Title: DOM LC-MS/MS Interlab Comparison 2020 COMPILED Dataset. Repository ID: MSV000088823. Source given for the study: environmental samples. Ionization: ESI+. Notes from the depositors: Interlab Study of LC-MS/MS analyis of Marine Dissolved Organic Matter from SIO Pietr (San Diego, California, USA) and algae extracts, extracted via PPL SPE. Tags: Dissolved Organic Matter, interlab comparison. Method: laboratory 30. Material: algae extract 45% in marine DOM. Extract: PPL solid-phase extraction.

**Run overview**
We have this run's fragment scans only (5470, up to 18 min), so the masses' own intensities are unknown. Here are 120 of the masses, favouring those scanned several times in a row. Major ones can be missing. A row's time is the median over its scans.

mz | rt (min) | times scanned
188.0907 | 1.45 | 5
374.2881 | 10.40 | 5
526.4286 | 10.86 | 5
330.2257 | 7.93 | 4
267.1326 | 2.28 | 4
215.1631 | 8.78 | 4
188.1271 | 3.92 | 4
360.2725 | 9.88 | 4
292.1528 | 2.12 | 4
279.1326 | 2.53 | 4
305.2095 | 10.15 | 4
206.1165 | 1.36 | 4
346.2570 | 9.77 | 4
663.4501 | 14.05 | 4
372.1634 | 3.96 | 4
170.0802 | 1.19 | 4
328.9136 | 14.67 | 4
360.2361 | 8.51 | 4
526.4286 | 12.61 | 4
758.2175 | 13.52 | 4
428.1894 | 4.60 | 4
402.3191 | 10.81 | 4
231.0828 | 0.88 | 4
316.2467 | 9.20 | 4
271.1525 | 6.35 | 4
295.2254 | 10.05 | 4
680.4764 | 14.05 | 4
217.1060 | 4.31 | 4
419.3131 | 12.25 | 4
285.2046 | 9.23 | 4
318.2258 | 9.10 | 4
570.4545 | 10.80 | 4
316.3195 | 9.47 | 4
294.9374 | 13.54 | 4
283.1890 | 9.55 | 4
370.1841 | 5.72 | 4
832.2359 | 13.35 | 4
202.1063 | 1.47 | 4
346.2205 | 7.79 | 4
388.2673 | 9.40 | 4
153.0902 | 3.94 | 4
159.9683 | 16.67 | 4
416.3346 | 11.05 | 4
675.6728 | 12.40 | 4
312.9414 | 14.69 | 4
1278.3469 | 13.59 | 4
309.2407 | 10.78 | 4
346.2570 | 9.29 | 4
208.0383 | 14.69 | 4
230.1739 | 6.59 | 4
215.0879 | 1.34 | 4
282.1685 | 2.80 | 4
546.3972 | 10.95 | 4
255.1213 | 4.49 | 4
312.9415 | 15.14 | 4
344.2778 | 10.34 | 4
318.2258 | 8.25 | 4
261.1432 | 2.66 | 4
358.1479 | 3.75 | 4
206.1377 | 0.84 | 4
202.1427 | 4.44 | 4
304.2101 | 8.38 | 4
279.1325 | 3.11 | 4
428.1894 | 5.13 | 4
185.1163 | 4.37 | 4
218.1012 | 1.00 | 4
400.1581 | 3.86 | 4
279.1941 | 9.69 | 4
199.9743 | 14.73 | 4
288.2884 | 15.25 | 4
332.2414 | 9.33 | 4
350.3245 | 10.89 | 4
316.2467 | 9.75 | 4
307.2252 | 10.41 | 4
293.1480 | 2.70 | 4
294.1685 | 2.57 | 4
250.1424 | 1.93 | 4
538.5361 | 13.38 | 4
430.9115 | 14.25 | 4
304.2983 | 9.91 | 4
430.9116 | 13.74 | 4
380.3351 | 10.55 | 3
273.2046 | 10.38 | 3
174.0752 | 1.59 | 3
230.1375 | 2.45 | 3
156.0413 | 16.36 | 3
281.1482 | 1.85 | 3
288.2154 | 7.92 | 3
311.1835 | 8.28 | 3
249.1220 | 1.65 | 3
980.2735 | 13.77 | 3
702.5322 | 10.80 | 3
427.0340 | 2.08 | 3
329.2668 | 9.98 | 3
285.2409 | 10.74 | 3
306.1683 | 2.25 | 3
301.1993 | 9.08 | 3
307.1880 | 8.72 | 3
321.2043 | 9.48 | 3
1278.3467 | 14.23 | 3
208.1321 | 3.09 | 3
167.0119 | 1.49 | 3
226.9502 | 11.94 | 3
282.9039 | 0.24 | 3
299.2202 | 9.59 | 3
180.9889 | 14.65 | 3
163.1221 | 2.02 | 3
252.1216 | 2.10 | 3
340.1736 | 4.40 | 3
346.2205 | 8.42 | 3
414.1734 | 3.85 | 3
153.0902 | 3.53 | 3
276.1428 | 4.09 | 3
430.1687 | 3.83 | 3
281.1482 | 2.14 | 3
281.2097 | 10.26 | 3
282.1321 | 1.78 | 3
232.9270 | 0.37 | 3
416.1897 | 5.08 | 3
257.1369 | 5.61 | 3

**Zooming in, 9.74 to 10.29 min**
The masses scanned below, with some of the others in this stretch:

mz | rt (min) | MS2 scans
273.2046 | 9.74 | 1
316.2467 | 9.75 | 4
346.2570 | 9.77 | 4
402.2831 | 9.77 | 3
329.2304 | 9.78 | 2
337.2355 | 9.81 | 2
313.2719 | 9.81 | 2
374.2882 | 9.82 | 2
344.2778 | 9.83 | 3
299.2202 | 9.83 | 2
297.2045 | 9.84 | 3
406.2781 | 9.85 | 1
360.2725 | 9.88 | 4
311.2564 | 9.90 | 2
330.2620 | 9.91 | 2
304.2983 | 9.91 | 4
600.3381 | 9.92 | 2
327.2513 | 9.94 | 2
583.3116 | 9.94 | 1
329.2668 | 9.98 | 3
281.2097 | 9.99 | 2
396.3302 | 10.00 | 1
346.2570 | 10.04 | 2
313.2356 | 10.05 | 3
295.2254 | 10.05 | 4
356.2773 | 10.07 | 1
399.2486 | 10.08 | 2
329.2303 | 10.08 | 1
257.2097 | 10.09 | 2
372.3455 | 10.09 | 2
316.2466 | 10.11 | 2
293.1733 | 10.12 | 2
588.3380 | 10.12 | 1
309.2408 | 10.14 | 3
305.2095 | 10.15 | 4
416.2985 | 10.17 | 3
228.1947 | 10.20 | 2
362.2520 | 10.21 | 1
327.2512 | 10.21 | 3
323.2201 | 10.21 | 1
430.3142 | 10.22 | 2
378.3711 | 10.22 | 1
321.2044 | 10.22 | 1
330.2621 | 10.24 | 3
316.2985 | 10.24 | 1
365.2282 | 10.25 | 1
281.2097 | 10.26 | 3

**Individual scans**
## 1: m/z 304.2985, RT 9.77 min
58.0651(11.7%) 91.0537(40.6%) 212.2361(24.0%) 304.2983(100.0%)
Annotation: [M]+ of C21H38N; probably Benzododecinium, CCCCCCCCCCCC[N+](C)(C)Cc1ccccc1 or a near isomer. Confidence 0.82. Likely class: Benzene and substituted derivatives.
Assigned peaks:
  304.2983 C21H38N+ precursor
  212.2361 C14H30N+
  91.0537 C7H7+
  58.0651 C3H8N+

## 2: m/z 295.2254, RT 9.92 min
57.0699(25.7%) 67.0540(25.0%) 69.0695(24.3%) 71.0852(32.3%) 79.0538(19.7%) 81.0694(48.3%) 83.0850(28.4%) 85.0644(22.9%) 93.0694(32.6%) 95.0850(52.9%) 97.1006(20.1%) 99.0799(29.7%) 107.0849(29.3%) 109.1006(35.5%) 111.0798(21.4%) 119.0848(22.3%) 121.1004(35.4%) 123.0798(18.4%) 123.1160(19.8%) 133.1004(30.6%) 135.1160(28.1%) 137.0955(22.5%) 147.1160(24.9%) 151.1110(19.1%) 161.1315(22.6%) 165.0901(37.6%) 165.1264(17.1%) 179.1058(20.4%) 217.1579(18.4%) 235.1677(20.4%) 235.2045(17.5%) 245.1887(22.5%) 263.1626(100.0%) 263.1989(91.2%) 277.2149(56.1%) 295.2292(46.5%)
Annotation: The ion is C18H31O3+. Confidence 1.00.
Assigned peaks:
  277.2149 C18H29O2+
  263.1989 C17H27O2+
  245.1887 C17H25O+
  235.2045 C16H27O+
  235.1677 C15H23O2+
  217.1579 C15H21O+
  179.1058 C11H15O2+
  165.1264 C11H17O+
  165.0901 C10H13O2+
  161.1315 C12H17+
  151.1110 C10H15O+
  147.1160 C11H15+
  137.0955 C9H13O+
  135.1160 C10H15+
  133.1004 C10H13+
  123.1160 C9H15+
  123.0798 C8H11O+
  121.1004 C9H13+
  119.0848 C9H11+
  111.0798 C7H11O+
  109.1006 C8H13+
  107.0849 C8H11+
  99.0799 C6H11O+
  97.1006 C7H13+
  95.0850 C7H11+
  93.0694 C7H9+
  85.0644 C5H9O+
  83.0850 C6H11+
  81.0694 C6H9+
  79.0538 C6H7+
  71.0852 C5H11+
  69.0695 C5H9+
  67.0540 C5H7+
  57.0699 C4H9+

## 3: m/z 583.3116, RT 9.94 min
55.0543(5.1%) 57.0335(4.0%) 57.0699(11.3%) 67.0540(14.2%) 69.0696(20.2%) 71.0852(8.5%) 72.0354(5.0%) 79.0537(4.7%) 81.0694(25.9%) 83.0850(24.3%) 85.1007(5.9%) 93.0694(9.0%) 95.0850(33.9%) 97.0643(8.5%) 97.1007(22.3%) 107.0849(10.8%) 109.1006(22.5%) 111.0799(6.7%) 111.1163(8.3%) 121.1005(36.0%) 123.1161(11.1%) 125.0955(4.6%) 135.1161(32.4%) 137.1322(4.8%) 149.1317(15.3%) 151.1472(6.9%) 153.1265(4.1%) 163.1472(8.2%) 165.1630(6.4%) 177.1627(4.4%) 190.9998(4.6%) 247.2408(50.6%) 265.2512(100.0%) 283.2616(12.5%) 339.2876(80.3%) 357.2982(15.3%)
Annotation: A weak lead: SQMG 18:1, C27H50O11S, [M+H]+. Confidence 0.56.
Assigned peaks:
  357.2982 C21H41O4+
  339.2876 C21H39O3+
  283.2616 C18H35O2+
  265.2512 C18H33O+
  247.2408 C18H31+
  190.9998 C6H7O5S+
  177.1627 C13H21+
  165.1630 C12H21+
  163.1472 C12H19+
  153.1265 C10H17O+
  151.1472 C11H19+
  149.1317 C11H17+
  137.1322 C10H17+
  135.1161 C10H15+
  125.0955 C8H13O+
  123.1161 C9H15+
  121.1005 C9H13+
  111.1163 C8H15+
  111.0799 C7H11O+
  109.1006 C8H13+
  107.0849 C8H11+
  97.1007 C7H13+
  97.0643 C6H9O+
  95.0850 C7H11+
  93.0694 C7H9+
  85.1007 C6H13+
  83.0850 C6H11+
  81.0694 C6H9+
  79.0537 C6H7+
  71.0852 C5H11+
  69.0696 C5H9+
  67.0540 C5H7+
  57.0699 C4H9+
  55.0543 C4H7+

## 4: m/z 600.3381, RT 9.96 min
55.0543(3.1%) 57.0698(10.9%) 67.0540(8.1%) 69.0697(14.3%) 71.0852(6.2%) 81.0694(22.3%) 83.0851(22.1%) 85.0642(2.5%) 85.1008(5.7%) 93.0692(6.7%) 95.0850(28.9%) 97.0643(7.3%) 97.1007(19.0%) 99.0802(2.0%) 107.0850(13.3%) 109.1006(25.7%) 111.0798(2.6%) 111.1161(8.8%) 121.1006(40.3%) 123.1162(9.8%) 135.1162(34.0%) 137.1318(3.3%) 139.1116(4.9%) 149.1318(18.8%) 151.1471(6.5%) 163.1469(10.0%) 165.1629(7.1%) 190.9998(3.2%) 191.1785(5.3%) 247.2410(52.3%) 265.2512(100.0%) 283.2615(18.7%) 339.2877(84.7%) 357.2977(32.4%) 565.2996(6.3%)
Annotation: Comes out with scan 3, and the two masses fit one molecule, C27H50O11S, as [M+H]+ there and [M+NH4]+ here. A weak lead: SQMG 18:1, C27H50O11S, [M+NH4]+. Confidence 0.57.
Assigned peaks:
  565.2996 C27H49O10S+
  357.2977 C21H41O4+
  339.2877 C21H39O3+
  283.2615 C18H35O2+
  265.2512 C18H33O+
  247.2410 C18H31+
  191.1785 C14H23+
  165.1629 C12H21+
  163.1469 C12H19+
  151.1471 C11H19+
  149.1318 C11H17+
  139.1116 C9H15O+
  135.1162 C10H15+
  123.1162 C9H15+
  121.1006 C9H13+
  111.1161 C8H15+
  109.1006 C8H13+
  107.0850 C8H11+
  97.1007 C7H13+
  97.0643 C6H9O+
  95.0850 C7H11+
  93.0692 C7H9+
  85.1008 C6H13+
  83.0851 C6H11+
  81.0694 C6H9+
  71.0852 C5H11+
  69.0697 C5H9+
  67.0540 C5H7+
  57.0698 C4H9+

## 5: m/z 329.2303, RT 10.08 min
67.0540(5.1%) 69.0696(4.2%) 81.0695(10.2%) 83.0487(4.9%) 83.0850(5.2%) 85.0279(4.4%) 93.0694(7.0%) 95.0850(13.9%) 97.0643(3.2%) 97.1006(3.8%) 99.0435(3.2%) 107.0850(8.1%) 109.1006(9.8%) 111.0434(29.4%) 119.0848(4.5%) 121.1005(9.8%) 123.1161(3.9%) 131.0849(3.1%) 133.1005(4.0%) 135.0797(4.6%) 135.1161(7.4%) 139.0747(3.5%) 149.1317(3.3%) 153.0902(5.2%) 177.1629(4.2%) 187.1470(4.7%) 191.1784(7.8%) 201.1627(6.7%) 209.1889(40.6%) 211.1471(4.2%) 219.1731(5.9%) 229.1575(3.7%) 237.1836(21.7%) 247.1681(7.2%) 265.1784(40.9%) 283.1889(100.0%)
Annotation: Ion C18H33O5+, likely [M+H]+ of C18H32O5; structure open. Confidence 0.87.
Assigned peaks:
  283.1889 C16H27O4+
  265.1784 C16H25O3+
  247.1681 C16H23O2+
  237.1836 C15H25O2+
  219.1731 C15H23O+
  211.1471 C16H19+
  209.1889 C14H25O+
  201.1627 C15H21+
  191.1784 C14H23+
  177.1629 C13H21+
  153.0902 C9H13O2+
  135.1161 C10H15+
  135.0797 C9H11O+
  133.1005 C10H13+
  121.1005 C9H13+
  119.0848 C9H11+
  111.0434 C6H7O2+
  109.1006 C8H13+
  107.0850 C8H11+
  95.0850 C7H11+
  93.0694 C7H9+
  85.0279 C4H5O2+
  83.0850 C6H11+
  83.0487 C5H7O+
  81.0695 C6H9+
  69.0696 C5H9+
  67.0540 C5H7+

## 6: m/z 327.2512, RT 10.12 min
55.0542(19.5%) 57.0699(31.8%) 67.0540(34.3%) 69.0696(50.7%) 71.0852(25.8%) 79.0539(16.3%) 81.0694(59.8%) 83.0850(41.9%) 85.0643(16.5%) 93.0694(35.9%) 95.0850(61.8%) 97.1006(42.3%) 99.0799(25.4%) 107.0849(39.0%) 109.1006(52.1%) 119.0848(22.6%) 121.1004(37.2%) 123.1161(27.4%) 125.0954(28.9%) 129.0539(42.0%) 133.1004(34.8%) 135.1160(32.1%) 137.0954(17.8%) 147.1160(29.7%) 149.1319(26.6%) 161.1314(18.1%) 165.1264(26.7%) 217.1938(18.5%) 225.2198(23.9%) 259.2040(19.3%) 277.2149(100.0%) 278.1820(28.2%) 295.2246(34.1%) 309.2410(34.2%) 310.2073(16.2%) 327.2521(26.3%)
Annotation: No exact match. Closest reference: FA 18:1;O methyl ester ([M+H-H2O]+ 295.2632), shifted by +31.9898 (+O2). Ion formula C19H35O4+. Reads as two more oxygens. Treat the relationship as a lead only.
Assigned peaks:
  327.2521 C19H35O4+ precursor
  295.2246 C18H31O3+
  277.2149 C18H29O2+
  165.1264 C11H17O+
  161.1314 C12H17+
  149.1319 C11H17+
  147.1160 C11H15+
  137.0954 C9H13O+
  135.1160 C10H15+
  133.1004 C10H13+
  129.0539 C6H9O3+
  125.0954 C8H13O+
  123.1161 C9H15+
  121.1004 C9H13+
  119.0848 C9H11+
  109.1006 C8H13+
  107.0849 C8H11+
  97.1006 C7H13+
  95.0850 C7H11+
  93.0694 C7H9+
  83.0850 C6H11+
  81.0694 C6H9+
  79.0539 C6H7+
  71.0852 C5H11+
  69.0696 C5H9+
  67.0540 C5H7+
  57.0699 C4H9+
  55.0542 C4H7+

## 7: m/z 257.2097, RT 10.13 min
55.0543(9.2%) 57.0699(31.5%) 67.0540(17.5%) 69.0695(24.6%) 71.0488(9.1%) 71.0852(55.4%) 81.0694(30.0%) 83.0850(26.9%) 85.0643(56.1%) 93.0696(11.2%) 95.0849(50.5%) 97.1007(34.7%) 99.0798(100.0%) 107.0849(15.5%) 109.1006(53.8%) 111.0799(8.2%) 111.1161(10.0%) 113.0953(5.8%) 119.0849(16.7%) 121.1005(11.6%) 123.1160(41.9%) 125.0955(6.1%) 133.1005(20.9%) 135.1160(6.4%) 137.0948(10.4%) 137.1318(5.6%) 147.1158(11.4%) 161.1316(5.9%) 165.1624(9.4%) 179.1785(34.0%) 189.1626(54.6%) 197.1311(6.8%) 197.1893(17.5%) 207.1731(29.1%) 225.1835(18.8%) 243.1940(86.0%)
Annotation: The ion is C15H29O3+. Confidence 1.00.
Assigned peaks:
  243.1940 C14H27O3+
  225.1835 C14H25O2+
  207.1731 C14H23O+
  197.1893 C13H25O+
  189.1626 C14H21+
  179.1785 C13H23+
  165.1624 C12H21+
  161.1316 C12H17+
  137.1318 C10H17+
  137.0948 C9H13O+
  135.1160 C10H15+
  133.1005 C10H13+
  125.0955 C8H13O+
  123.1160 C9H15+
  121.1005 C9H13+
  119.0849 C9H11+
  113.0953 C7H13O+
  111.1161 C8H15+
  111.0799 C7H11O+
  109.1006 C8H13+
  107.0849 C8H11+
  99.0798 C6H11O+
  97.1007 C7H13+
  95.0849 C7H11+
  93.0696 C7H9+
  85.0643 C5H9O+
  83.0850 C6H11+
  81.0694 C6H9+
  71.0852 C5H11+
  71.0488 C4H7O+
  69.0695 C5H9+
  67.0540 C5H7+
  57.0699 C4H9+
  55.0543 C4H7+

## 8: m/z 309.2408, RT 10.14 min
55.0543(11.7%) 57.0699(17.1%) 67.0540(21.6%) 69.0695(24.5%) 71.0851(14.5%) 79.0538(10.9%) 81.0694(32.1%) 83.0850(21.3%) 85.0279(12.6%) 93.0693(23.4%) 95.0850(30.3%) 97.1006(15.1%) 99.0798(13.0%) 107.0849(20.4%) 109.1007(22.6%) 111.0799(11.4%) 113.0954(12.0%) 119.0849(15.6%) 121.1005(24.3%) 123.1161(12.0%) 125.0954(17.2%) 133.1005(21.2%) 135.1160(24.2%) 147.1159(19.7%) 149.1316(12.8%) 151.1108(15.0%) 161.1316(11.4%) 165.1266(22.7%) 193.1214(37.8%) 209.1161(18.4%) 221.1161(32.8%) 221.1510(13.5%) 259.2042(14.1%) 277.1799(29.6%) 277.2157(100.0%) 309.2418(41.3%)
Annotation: The ion is C19H33O3+. Confidence 1.00.
Assigned peaks:
  309.2418 C19H33O3+ precursor
  259.2042 C18H27O+
  209.1161 C12H17O3+
  193.1214 C12H17O2+
  165.1266 C11H17O+
  161.1316 C12H17+
  151.1108 C10H15O+
  149.1316 C11H17+
  147.1159 C11H15+
  135.1160 C10H15+
  133.1005 C10H13+
  125.0954 C8H13O+
  123.1161 C9H15+
  121.1005 C9H13+
  119.0849 C9H11+
  113.0954 C7H13O+
  111.0799 C7H11O+
  109.1007 C8H13+
  107.0849 C8H11+
  99.0798 C6H11O+
  97.1006 C7H13+
  95.0850 C7H11+
  93.0693 C7H9+
  85.0279 C4H5O2+
  83.0850 C6H11+
  81.0694 C6H9+
  79.0538 C6H7+
  71.0851 C5H11+
  69.0695 C5H9+
  67.0540 C5H7+
  57.0699 C4H9+
  55.0543 C4H7+

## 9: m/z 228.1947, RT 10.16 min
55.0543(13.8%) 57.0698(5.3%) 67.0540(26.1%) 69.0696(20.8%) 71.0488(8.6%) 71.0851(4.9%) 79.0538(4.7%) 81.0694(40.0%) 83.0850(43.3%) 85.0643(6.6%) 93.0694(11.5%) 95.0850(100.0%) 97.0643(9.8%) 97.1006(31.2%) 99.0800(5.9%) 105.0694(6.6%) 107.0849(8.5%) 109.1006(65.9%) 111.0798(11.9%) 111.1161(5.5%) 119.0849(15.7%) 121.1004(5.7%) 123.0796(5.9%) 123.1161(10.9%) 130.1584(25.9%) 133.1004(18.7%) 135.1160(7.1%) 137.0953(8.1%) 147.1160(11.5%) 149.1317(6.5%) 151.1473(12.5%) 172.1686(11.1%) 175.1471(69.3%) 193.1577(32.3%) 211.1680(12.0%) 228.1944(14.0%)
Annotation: The ion is C13H26NO2+. Confidence 1.00. Likely class: Fatty Acyls.
Assigned peaks:
  228.1944 C13H26NO2+ precursor
  211.1680 C13H23O2+
  193.1577 C13H21O+
  175.1471 C13H19+
  172.1686 C10H22NO+
  151.1473 C11H19+
  149.1317 C11H17+
  147.1160 C11H15+
  135.1160 C10H15+
  133.1004 C10H13+
  130.1584 C8H20N+
  123.1161 C9H15+
  123.0796 C8H11O+
  121.1004 C9H13+
  119.0849 C9H11+
  111.1161 C8H15+
  111.0798 C7H11O+
  109.1006 C8H13+
  107.0849 C8H11+
  105.0694 C8H9+
  99.0800 C6H11O+
  97.1006 C7H13+
  97.0643 C6H9O+
  95.0850 C7H11+
  93.0694 C7H9+
  85.0643 C5H9O+
  83.0850 C6H11+
  81.0694 C6H9+
  79.0538 C6H7+
  71.0851 C5H11+
  71.0488 C4H7O+
  69.0696 C5H9+
  67.0540 C5H7+
  57.0698 C4H9+
  55.0543 C4H7+

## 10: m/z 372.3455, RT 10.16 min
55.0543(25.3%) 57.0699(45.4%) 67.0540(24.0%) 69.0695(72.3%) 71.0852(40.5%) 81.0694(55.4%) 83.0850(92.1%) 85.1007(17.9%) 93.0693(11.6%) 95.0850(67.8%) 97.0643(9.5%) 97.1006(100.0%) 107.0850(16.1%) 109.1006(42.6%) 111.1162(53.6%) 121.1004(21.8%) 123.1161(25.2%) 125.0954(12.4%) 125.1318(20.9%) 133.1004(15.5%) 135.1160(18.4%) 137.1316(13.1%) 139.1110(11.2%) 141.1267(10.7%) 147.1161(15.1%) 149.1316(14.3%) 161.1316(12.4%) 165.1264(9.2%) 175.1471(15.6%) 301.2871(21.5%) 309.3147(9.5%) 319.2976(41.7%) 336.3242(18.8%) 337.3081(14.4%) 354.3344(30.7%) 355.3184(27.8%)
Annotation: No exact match. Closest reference: FA 22:1 amide ([M+H]+ 338.3417), shifted by +34.0055 (+H2O2). So [M+H]+ of C22H45NO3. The link is tentative.
Assigned peaks:
  355.3184 C22H43O3+
  337.3081 C22H41O2+
  149.1316 C11H17+
  139.1110 C9H15O+
  137.1316 C10H17+
  135.1160 C10H15+
  125.1318 C9H17+
  125.0954 C8H13O+
  123.1161 C9H15+
  121.1004 C9H13+
  111.1162 C8H15+
  109.1006 C8H13+
  107.0850 C8H11+
  97.1006 C7H13+
  97.0643 C6H9O+
  95.0850 C7H11+
  93.0693 C7H9+
  85.1007 C6H13+
  83.0850 C6H11+
  81.0694 C6H9+
  71.0852 C5H11+
  69.0695 C5H9+
  67.0540 C5H7+
  57.0699 C4H9+
  55.0543 C4H7+

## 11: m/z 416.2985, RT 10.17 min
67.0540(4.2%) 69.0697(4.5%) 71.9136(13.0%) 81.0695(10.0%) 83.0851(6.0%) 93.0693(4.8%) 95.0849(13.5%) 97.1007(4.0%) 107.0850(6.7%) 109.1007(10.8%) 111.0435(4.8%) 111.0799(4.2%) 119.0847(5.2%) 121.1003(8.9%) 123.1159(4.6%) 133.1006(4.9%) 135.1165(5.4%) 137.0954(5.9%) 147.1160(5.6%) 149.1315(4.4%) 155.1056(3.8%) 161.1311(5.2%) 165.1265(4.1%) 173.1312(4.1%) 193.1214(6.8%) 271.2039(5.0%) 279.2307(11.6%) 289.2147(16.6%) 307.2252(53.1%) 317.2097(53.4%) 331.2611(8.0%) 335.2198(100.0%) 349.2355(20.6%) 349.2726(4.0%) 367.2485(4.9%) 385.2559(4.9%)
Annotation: Ion C22H42NO6+, likely [M+NH4]+ of C22H38O6; structure open. Confidence 0.96.
Assigned peaks:
  385.2559 C21H37O6+
  349.2355 C21H33O4+
  335.2198 C20H31O4+
  317.2097 C20H29O3+
  307.2252 C19H31O3+
  289.2147 C19H29O2+
  279.2307 C18H31O2+
  271.2039 C19H27O+
  193.1214 C12H17O2+
  173.1312 C13H17+
  165.1265 C11H17O+
  161.1311 C12H17+
  149.1315 C11H17+
  147.1160 C11H15+
  137.0954 C9H13O+
  135.1165 C10H15+
  133.1006 C10H13+
  123.1159 C9H15+
  121.1003 C9H13+
  119.0847 C9H11+
  111.0799 C7H11O+
  111.0435 C6H7O2+
  109.1007 C8H13+
  107.0850 C8H11+
  97.1007 C7H13+
  95.0849 C7H11+
  93.0693 C7H9+
  83.0851 C6H11+
  81.0695 C6H9+
  69.0697 C5H9+
  67.0540 C5H7+

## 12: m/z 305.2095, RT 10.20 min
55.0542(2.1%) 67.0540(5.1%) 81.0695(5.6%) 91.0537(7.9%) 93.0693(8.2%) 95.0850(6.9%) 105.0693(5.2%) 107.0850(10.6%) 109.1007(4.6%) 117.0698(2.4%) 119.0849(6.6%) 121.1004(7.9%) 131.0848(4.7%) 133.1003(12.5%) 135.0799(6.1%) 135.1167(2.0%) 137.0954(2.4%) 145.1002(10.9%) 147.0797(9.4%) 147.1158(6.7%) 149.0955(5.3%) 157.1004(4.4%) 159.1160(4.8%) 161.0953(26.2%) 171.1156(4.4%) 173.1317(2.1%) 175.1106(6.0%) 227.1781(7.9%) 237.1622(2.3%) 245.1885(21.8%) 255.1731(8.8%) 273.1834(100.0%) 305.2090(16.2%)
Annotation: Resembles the [M+H-2H2O]+ spectrum of Butaprost (CCCC1(C(O)CC=CC2C(O)CC(=O)C2CCCCCCC(=O)OC)CCC1, m/z 373.2737); the precursor differs by -C5H8. That gives C19H29O3+. The link is tentative.
Assigned peaks:
  305.2090 C19H29O3+ precursor
  273.1834 C18H25O2+
  255.1731 C18H23O+
  245.1885 C17H25O+
  227.1781 C17H23+
  175.1106 C12H15O+
  173.1317 C13H17+
  171.1156 C13H15+
  161.0953 C11H13O+
  159.1160 C12H15+
  157.1004 C12H13+
  147.1158 C11H15+
  145.1002 C11H13+
  135.1167 C10H15+
  133.1003 C10H13+
  131.0848 C10H11+
  121.1004 C9H13+
  119.0849 C9H11+
  117.0698 C9H9+
  109.1007 C8H13+
  107.0850 C8H11+
  105.0693 C8H9+
  95.0850 C7H11+
  93.0693 C7H9+
  91.0537 C7H7+
  81.0695 C6H9+
  67.0540 C5H7+
  55.0542 C4H7+

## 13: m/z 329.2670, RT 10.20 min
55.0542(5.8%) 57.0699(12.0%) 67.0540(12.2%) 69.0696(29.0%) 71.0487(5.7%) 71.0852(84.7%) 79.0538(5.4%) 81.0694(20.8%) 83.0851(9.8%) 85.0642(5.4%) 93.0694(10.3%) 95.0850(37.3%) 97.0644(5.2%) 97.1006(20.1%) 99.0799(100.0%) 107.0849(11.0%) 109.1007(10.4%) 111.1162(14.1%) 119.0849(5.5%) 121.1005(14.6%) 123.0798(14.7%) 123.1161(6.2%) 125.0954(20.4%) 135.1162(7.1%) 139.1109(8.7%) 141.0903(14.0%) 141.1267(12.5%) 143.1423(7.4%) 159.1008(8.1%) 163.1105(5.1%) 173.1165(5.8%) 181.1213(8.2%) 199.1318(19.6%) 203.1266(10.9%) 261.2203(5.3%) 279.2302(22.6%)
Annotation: Ion C19H37O4+, likely [M+H]+ of C19H36O4; structure open. Confidence 0.98. Likely class: Fatty Acyls.
Assigned peaks:
  279.2302 C18H31O2+
  261.2203 C18H29O+
  203.1266 C10H19O4+
  199.1318 C11H19O3+
  173.1165 C9H17O3+
  163.1105 C11H15O+
  159.1008 C8H15O3+
  143.1423 C9H19O+
  141.1267 C9H17O+
  141.0903 C8H13O2+
  139.1109 C9H15O+
  135.1162 C10H15+
  125.0954 C8H13O+
  123.1161 C9H15+
  123.0798 C8H11O+
  121.1005 C9H13+
  119.0849 C9H11+
  111.1162 C8H15+
  109.1007 C8H13+
  107.0849 C8H11+
  99.0799 C6H11O+
  97.1006 C7H13+
  97.0644 C6H9O+
  95.0850 C7H11+
  93.0694 C7H9+
  85.0642 C5H9O+
  83.0851 C6H11+
  81.0694 C6H9+
  79.0538 C6H7+
  71.0852 C5H11+
  71.0487 C4H7O+
  69.0696 C5H9+
  67.0540 C5H7+
  57.0699 C4H9+
  55.0542 C4H7+

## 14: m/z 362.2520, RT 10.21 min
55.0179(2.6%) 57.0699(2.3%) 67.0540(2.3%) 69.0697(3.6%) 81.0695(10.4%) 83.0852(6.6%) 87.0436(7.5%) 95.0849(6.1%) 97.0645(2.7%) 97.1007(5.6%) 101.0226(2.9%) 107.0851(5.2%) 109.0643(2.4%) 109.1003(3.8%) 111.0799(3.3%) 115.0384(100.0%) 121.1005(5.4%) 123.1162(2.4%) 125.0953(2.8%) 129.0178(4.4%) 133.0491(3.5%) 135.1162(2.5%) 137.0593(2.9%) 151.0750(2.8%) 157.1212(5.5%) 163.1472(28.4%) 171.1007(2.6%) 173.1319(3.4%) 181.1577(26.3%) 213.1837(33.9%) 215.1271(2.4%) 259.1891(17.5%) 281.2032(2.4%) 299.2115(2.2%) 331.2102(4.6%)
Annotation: Ion C18H36NO6+, likely [M+NH4]+ of C18H32O6; structure open. Confidence 0.95.
Assigned peaks:
  331.2102 C17H31O6+
  259.1891 C14H27O4+
  213.1837 C13H25O2+
  181.1577 C12H21O+
  163.1472 C12H19+
  157.1212 C9H17O2+
  129.0178 C5H5O4+
  121.1005 C9H13+
  115.0384 C5H7O3+
  107.0851 C8H11+
  97.1007 C7H13+
  95.0849 C7H11+
  87.0436 C4H7O2+
  83.0852 C6H11+
  81.0695 C6H9+

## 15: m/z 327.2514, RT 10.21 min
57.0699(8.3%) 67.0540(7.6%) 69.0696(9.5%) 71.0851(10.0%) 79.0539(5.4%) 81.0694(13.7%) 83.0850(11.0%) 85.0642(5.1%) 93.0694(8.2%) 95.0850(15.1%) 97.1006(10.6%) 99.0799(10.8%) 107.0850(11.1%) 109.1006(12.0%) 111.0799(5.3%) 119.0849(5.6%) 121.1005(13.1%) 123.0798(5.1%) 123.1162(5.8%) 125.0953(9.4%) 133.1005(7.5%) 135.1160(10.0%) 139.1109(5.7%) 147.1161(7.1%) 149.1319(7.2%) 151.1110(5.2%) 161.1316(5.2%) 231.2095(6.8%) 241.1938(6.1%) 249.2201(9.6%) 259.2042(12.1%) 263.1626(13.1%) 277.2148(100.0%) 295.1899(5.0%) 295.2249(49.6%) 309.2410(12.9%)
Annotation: The ion is C19H35O4+. Confidence 1.00. Likely class: Fatty Acyls.
Assigned peaks:
  309.2410 C19H33O3+
  295.2249 C18H31O3+
  277.2148 C18H29O2+
  259.2042 C18H27O+
  249.2201 C17H29O+
  241.1938 C18H25+
  231.2095 C17H27+
  161.1316 C12H17+
  151.1110 C10H15O+
  149.1319 C11H17+
  147.1161 C11H15+
  139.1109 C9H15O+
  135.1160 C10H15+
  133.1005 C10H13+
  125.0953 C8H13O+
  123.1162 C9H15+
  123.0798 C8H11O+
  121.1005 C9H13+
  119.0849 C9H11+
  111.0799 C7H11O+
  109.1006 C8H13+
  107.0850 C8H11+
  99.0799 C6H11O+
  97.1006 C7H13+
  95.0850 C7H11+
  93.0694 C7H9+
  85.0642 C5H9O+
  83.0850 C6H11+
  81.0694 C6H9+
  79.0539 C6H7+
  71.0851 C5H11+
  69.0696 C5H9+
  67.0540 C5H7+
  57.0699 C4H9+

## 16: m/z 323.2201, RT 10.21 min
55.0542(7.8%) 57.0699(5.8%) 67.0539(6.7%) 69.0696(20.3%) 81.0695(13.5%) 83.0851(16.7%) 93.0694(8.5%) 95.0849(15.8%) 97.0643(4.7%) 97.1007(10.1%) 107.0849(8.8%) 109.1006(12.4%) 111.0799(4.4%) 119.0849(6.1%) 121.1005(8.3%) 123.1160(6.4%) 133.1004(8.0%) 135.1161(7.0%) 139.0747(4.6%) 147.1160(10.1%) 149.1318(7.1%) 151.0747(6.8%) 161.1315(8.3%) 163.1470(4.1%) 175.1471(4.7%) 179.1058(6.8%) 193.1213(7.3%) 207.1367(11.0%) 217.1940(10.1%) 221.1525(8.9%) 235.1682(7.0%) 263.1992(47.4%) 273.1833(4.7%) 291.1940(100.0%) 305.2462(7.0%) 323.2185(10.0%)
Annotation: The ion is C19H31O4+. Confidence 0.99.
Assigned peaks:
  323.2185 C19H31O4+ precursor
  291.1940 C18H27O3+
  273.1833 C18H25O2+
  263.1992 C17H27O2+
  235.1682 C15H23O2+
  221.1525 C14H21O2+
  217.1940 C16H25+
  207.1367 C13H19O2+
  193.1213 C12H17O2+
  179.1058 C11H15O2+
  175.1471 C13H19+
  163.1470 C12H19+
  161.1315 C12H17+
  151.0747 C9H11O2+
  149.1318 C11H17+
  147.1160 C11H15+
  139.0747 C8H11O2+
  135.1161 C10H15+
  133.1004 C10H13+
  123.1160 C9H15+
  121.1005 C9H13+
  119.0849 C9H11+
  111.0799 C7H11O+
  109.1006 C8H13+
  107.0849 C8H11+
  97.1007 C7H13+
  97.0643 C6H9O+
  95.0849 C7H11+
  93.0694 C7H9+
  83.0851 C6H11+
  81.0695 C6H9+
  69.0696 C5H9+
  67.0539 C5H7+
  57.0699 C4H9+
  55.0542 C4H7+

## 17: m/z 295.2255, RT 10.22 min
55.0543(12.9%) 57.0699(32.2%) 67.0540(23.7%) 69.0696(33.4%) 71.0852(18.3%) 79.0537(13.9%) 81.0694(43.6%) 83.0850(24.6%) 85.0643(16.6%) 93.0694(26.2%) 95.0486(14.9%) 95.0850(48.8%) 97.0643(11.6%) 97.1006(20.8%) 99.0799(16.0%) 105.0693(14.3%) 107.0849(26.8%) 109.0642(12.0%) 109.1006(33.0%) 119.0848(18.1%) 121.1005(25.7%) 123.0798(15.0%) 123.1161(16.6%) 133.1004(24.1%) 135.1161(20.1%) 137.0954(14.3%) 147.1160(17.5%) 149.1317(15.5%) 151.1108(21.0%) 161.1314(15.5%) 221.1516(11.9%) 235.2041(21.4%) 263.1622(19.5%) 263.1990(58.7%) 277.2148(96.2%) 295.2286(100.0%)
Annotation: Formula C18H30O3 ([M+H]+), rings plus double bonds: 4. No structure assigned.
Assigned peaks:
  295.2286 C18H31O3+ precursor
  277.2148 C18H29O2+
  263.1990 C17H27O2+
  235.2041 C16H27O+
  221.1516 C14H21O2+
  161.1314 C12H17+
  151.1108 C10H15O+
  149.1317 C11H17+
  147.1160 C11H15+
  137.0954 C9H13O+
  135.1161 C10H15+
  133.1004 C10H13+
  123.1161 C9H15+
  123.0798 C8H11O+
  121.1005 C9H13+
  119.0848 C9H11+
  109.1006 C8H13+
  109.0642 C7H9O+
  107.0849 C8H11+
  105.0693 C8H9+
  99.0799 C6H11O+
  97.1006 C7H13+
  97.0643 C6H9O+
  95.0850 C7H11+
  95.0486 C6H7O+
  93.0694 C7H9+
  85.0643 C5H9O+
  83.0850 C6H11+
  81.0694 C6H9+
  79.0537 C6H7+
  71.0852 C5H11+
  69.0696 C5H9+
  67.0540 C5H7+
  57.0699 C4H9+
  55.0543 C4H7+

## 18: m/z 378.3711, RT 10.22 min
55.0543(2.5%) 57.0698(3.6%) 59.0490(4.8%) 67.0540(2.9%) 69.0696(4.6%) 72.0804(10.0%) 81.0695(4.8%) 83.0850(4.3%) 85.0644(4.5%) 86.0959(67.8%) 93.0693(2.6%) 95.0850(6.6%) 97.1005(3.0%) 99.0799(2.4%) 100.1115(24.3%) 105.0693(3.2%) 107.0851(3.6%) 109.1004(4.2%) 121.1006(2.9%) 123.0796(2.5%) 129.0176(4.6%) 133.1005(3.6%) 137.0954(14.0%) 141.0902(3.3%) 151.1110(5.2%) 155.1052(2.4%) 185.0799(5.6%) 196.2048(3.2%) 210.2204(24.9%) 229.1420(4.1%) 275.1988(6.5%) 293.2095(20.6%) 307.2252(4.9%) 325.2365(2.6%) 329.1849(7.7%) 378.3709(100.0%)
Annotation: The ion is C25H48NO+. Confidence 0.91.
Assigned peaks:
  378.3709 C25H48NO+ precursor
  210.2204 C14H28N+
  196.2048 C13H26N+
  151.1110 C10H15O+
  137.0954 C9H13O+
  133.1005 C10H13+
  121.1006 C9H13+
  109.1004 C8H13+
  107.0851 C8H11+
  105.0693 C8H9+
  100.1115 C6H14N+
  97.1005 C7H13+
  95.0850 C7H11+
  86.0959 C5H12N+
  85.0644 C5H9O+
  83.0850 C6H11+
  81.0695 C6H9+
  72.0804 C4H10N+
  69.0696 C5H9+
  67.0540 C5H7+
  59.0490 C3H7O+
  57.0698 C4H9+

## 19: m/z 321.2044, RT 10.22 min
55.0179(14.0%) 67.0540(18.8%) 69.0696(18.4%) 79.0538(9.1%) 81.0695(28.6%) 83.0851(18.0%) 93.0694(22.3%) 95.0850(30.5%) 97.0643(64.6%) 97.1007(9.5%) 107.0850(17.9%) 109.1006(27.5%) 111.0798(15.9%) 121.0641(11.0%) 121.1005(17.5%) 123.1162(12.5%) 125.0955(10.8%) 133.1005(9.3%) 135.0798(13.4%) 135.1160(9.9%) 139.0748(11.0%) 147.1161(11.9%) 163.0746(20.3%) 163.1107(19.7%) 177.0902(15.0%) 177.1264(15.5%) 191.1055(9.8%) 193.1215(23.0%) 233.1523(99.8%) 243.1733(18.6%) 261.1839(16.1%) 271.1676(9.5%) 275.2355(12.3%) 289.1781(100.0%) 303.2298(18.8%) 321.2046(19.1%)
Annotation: The ion is C19H29O4+. Confidence 1.00.
Assigned peaks:
  321.2046 C19H29O4+ precursor
  289.1781 C18H25O3+
  271.1676 C18H23O2+
  261.1839 C17H25O2+
  243.1733 C17H23O+
  233.1523 C15H21O2+
  193.1215 C12H17O2+
  191.1055 C12H15O2+
  177.1264 C12H17O+
  177.0902 C11H13O2+
  163.1107 C11H15O+
  163.0746 C10H11O2+
  147.1161 C11H15+
  139.0748 C8H11O2+
  135.1160 C10H15+
  135.0798 C9H11O+
  133.1005 C10H13+
  125.0955 C8H13O+
  123.1162 C9H15+
  121.1005 C9H13+
  121.0641 C8H9O+
  111.0798 C7H11O+
  109.1006 C8H13+
  107.0850 C8H11+
  97.1007 C7H13+
  97.0643 C6H9O+
  95.0850 C7H11+
  93.0694 C7H9+
  83.0851 C6H11+
  81.0695 C6H9+
  79.0538 C6H7+
  69.0696 C5H9+
  67.0540 C5H7+
  55.0179 C3H3O+

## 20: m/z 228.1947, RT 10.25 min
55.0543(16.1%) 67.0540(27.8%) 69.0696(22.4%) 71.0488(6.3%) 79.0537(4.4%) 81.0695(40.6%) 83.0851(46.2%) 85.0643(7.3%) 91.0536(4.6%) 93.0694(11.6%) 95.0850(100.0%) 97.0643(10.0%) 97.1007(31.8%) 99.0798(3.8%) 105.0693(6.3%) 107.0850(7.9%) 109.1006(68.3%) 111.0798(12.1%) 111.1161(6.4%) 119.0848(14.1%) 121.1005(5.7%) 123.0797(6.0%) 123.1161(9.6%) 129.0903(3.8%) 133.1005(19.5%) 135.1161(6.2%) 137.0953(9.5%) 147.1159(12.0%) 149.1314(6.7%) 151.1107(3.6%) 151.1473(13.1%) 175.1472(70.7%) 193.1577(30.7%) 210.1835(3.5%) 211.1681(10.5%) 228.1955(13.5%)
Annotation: The ion is C13H26NO2+. Confidence 1.00. Likely class: Fatty Acyls.
Assigned peaks:
  228.1955 C13H26NO2+ precursor
  211.1681 C13H23O2+
  193.1577 C13H21O+
  175.1472 C13H19+
  151.1473 C11H19+
  149.1314 C11H17+
  147.1159 C11H15+
  135.1161 C10H15+
  133.1005 C10H13+
  123.1161 C9H15+
  123.0797 C8H11O+
  121.1005 C9H13+
  119.0848 C9H11+
  111.1161 C8H15+
  111.0798 C7H11O+
  109.1006 C8H13+
  107.0850 C8H11+
  105.0693 C8H9+
  97.1007 C7H13+
  97.0643 C6H9O+
  95.0850 C7H11+
  93.0694 C7H9+
  91.0536 C7H7+
  85.0643 C5H9O+
  83.0851 C6H11+
  81.0695 C6H9+
  79.0537 C6H7+
  71.0488 C4H7O+
  69.0696 C5H9+
  67.0540 C5H7+
  55.0543 C4H7+

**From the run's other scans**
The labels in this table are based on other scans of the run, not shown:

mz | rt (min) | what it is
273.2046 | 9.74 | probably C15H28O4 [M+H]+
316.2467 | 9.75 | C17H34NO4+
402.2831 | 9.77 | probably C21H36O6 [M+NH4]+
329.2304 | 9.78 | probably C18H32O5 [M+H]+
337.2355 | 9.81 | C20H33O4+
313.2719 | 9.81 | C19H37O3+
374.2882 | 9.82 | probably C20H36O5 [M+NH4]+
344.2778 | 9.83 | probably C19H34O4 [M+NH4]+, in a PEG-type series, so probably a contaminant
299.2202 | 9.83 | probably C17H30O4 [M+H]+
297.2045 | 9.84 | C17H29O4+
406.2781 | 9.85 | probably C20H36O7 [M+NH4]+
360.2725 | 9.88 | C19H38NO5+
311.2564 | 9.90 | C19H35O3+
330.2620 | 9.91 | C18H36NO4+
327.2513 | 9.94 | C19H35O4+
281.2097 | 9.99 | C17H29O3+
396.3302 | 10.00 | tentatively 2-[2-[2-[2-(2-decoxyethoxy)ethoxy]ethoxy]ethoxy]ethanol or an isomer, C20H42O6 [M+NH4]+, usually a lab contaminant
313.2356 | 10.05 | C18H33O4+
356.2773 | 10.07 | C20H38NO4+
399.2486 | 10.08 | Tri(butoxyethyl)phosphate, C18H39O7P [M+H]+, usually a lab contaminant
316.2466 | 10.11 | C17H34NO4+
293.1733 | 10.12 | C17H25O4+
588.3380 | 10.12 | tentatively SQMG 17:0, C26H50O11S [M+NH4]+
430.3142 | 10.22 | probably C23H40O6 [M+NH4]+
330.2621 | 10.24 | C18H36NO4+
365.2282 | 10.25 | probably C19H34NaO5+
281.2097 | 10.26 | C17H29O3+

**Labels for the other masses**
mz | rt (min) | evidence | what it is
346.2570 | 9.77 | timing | probably [M+NH4]+ of the molecule that gives 329.2304 (C18H32O5)
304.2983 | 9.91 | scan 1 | likely Benzododecinium or an isomer, C21H38N [M]+, usually a lab contaminant
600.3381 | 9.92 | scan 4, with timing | probably [M+NH4]+ of the molecule that gives 583.3116 (tentatively SQMG 18:1)
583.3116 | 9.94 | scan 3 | tentatively SQMG 18:1, C27H50O11S [M+H]+
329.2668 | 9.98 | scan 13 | probably C19H36O4 [M+H]+
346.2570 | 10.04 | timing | probably [M+NH4]+ of the molecule that gives 329.2303 (C18H32O5)
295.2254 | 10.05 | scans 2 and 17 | probably C18H30O3 [M+H]+
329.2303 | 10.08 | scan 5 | probably C18H32O5 [M+H]+
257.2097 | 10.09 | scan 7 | C15H29O3+
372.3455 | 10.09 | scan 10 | probably C22H45NO3 [M+H]+
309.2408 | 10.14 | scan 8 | C19H33O3+
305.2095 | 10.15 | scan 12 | C19H29O3+
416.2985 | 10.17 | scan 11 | probably C22H38O6 [M+NH4]+
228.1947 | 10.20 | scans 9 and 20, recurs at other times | C13H26NO2+ (perhaps background, or a peak's tail)
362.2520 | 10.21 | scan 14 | probably C18H32O6 [M+NH4]+
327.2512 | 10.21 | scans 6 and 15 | C19H35O4+
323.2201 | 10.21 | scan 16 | C19H31O4+
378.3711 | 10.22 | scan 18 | C25H48NO+
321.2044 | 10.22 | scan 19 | C19H29O4+
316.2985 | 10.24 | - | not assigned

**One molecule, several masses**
- At 9.78 min, 2 masses probably come from one molecule, C18H32O5: 329.2304 [M+H]+ and 346.2570 [M+NH4]+.
- At 9.94 min, 2 masses probably come from one molecule, tentatively SQMG 18:1 (C27H50O11S): 583.3116 [M+H]+ and 600.3381 [M+NH4]+.
- At 10.08 min, 2 masses probably come from one molecule, C18H32O5: 329.2303 [M+H]+ and 346.2570 [M+NH4]+.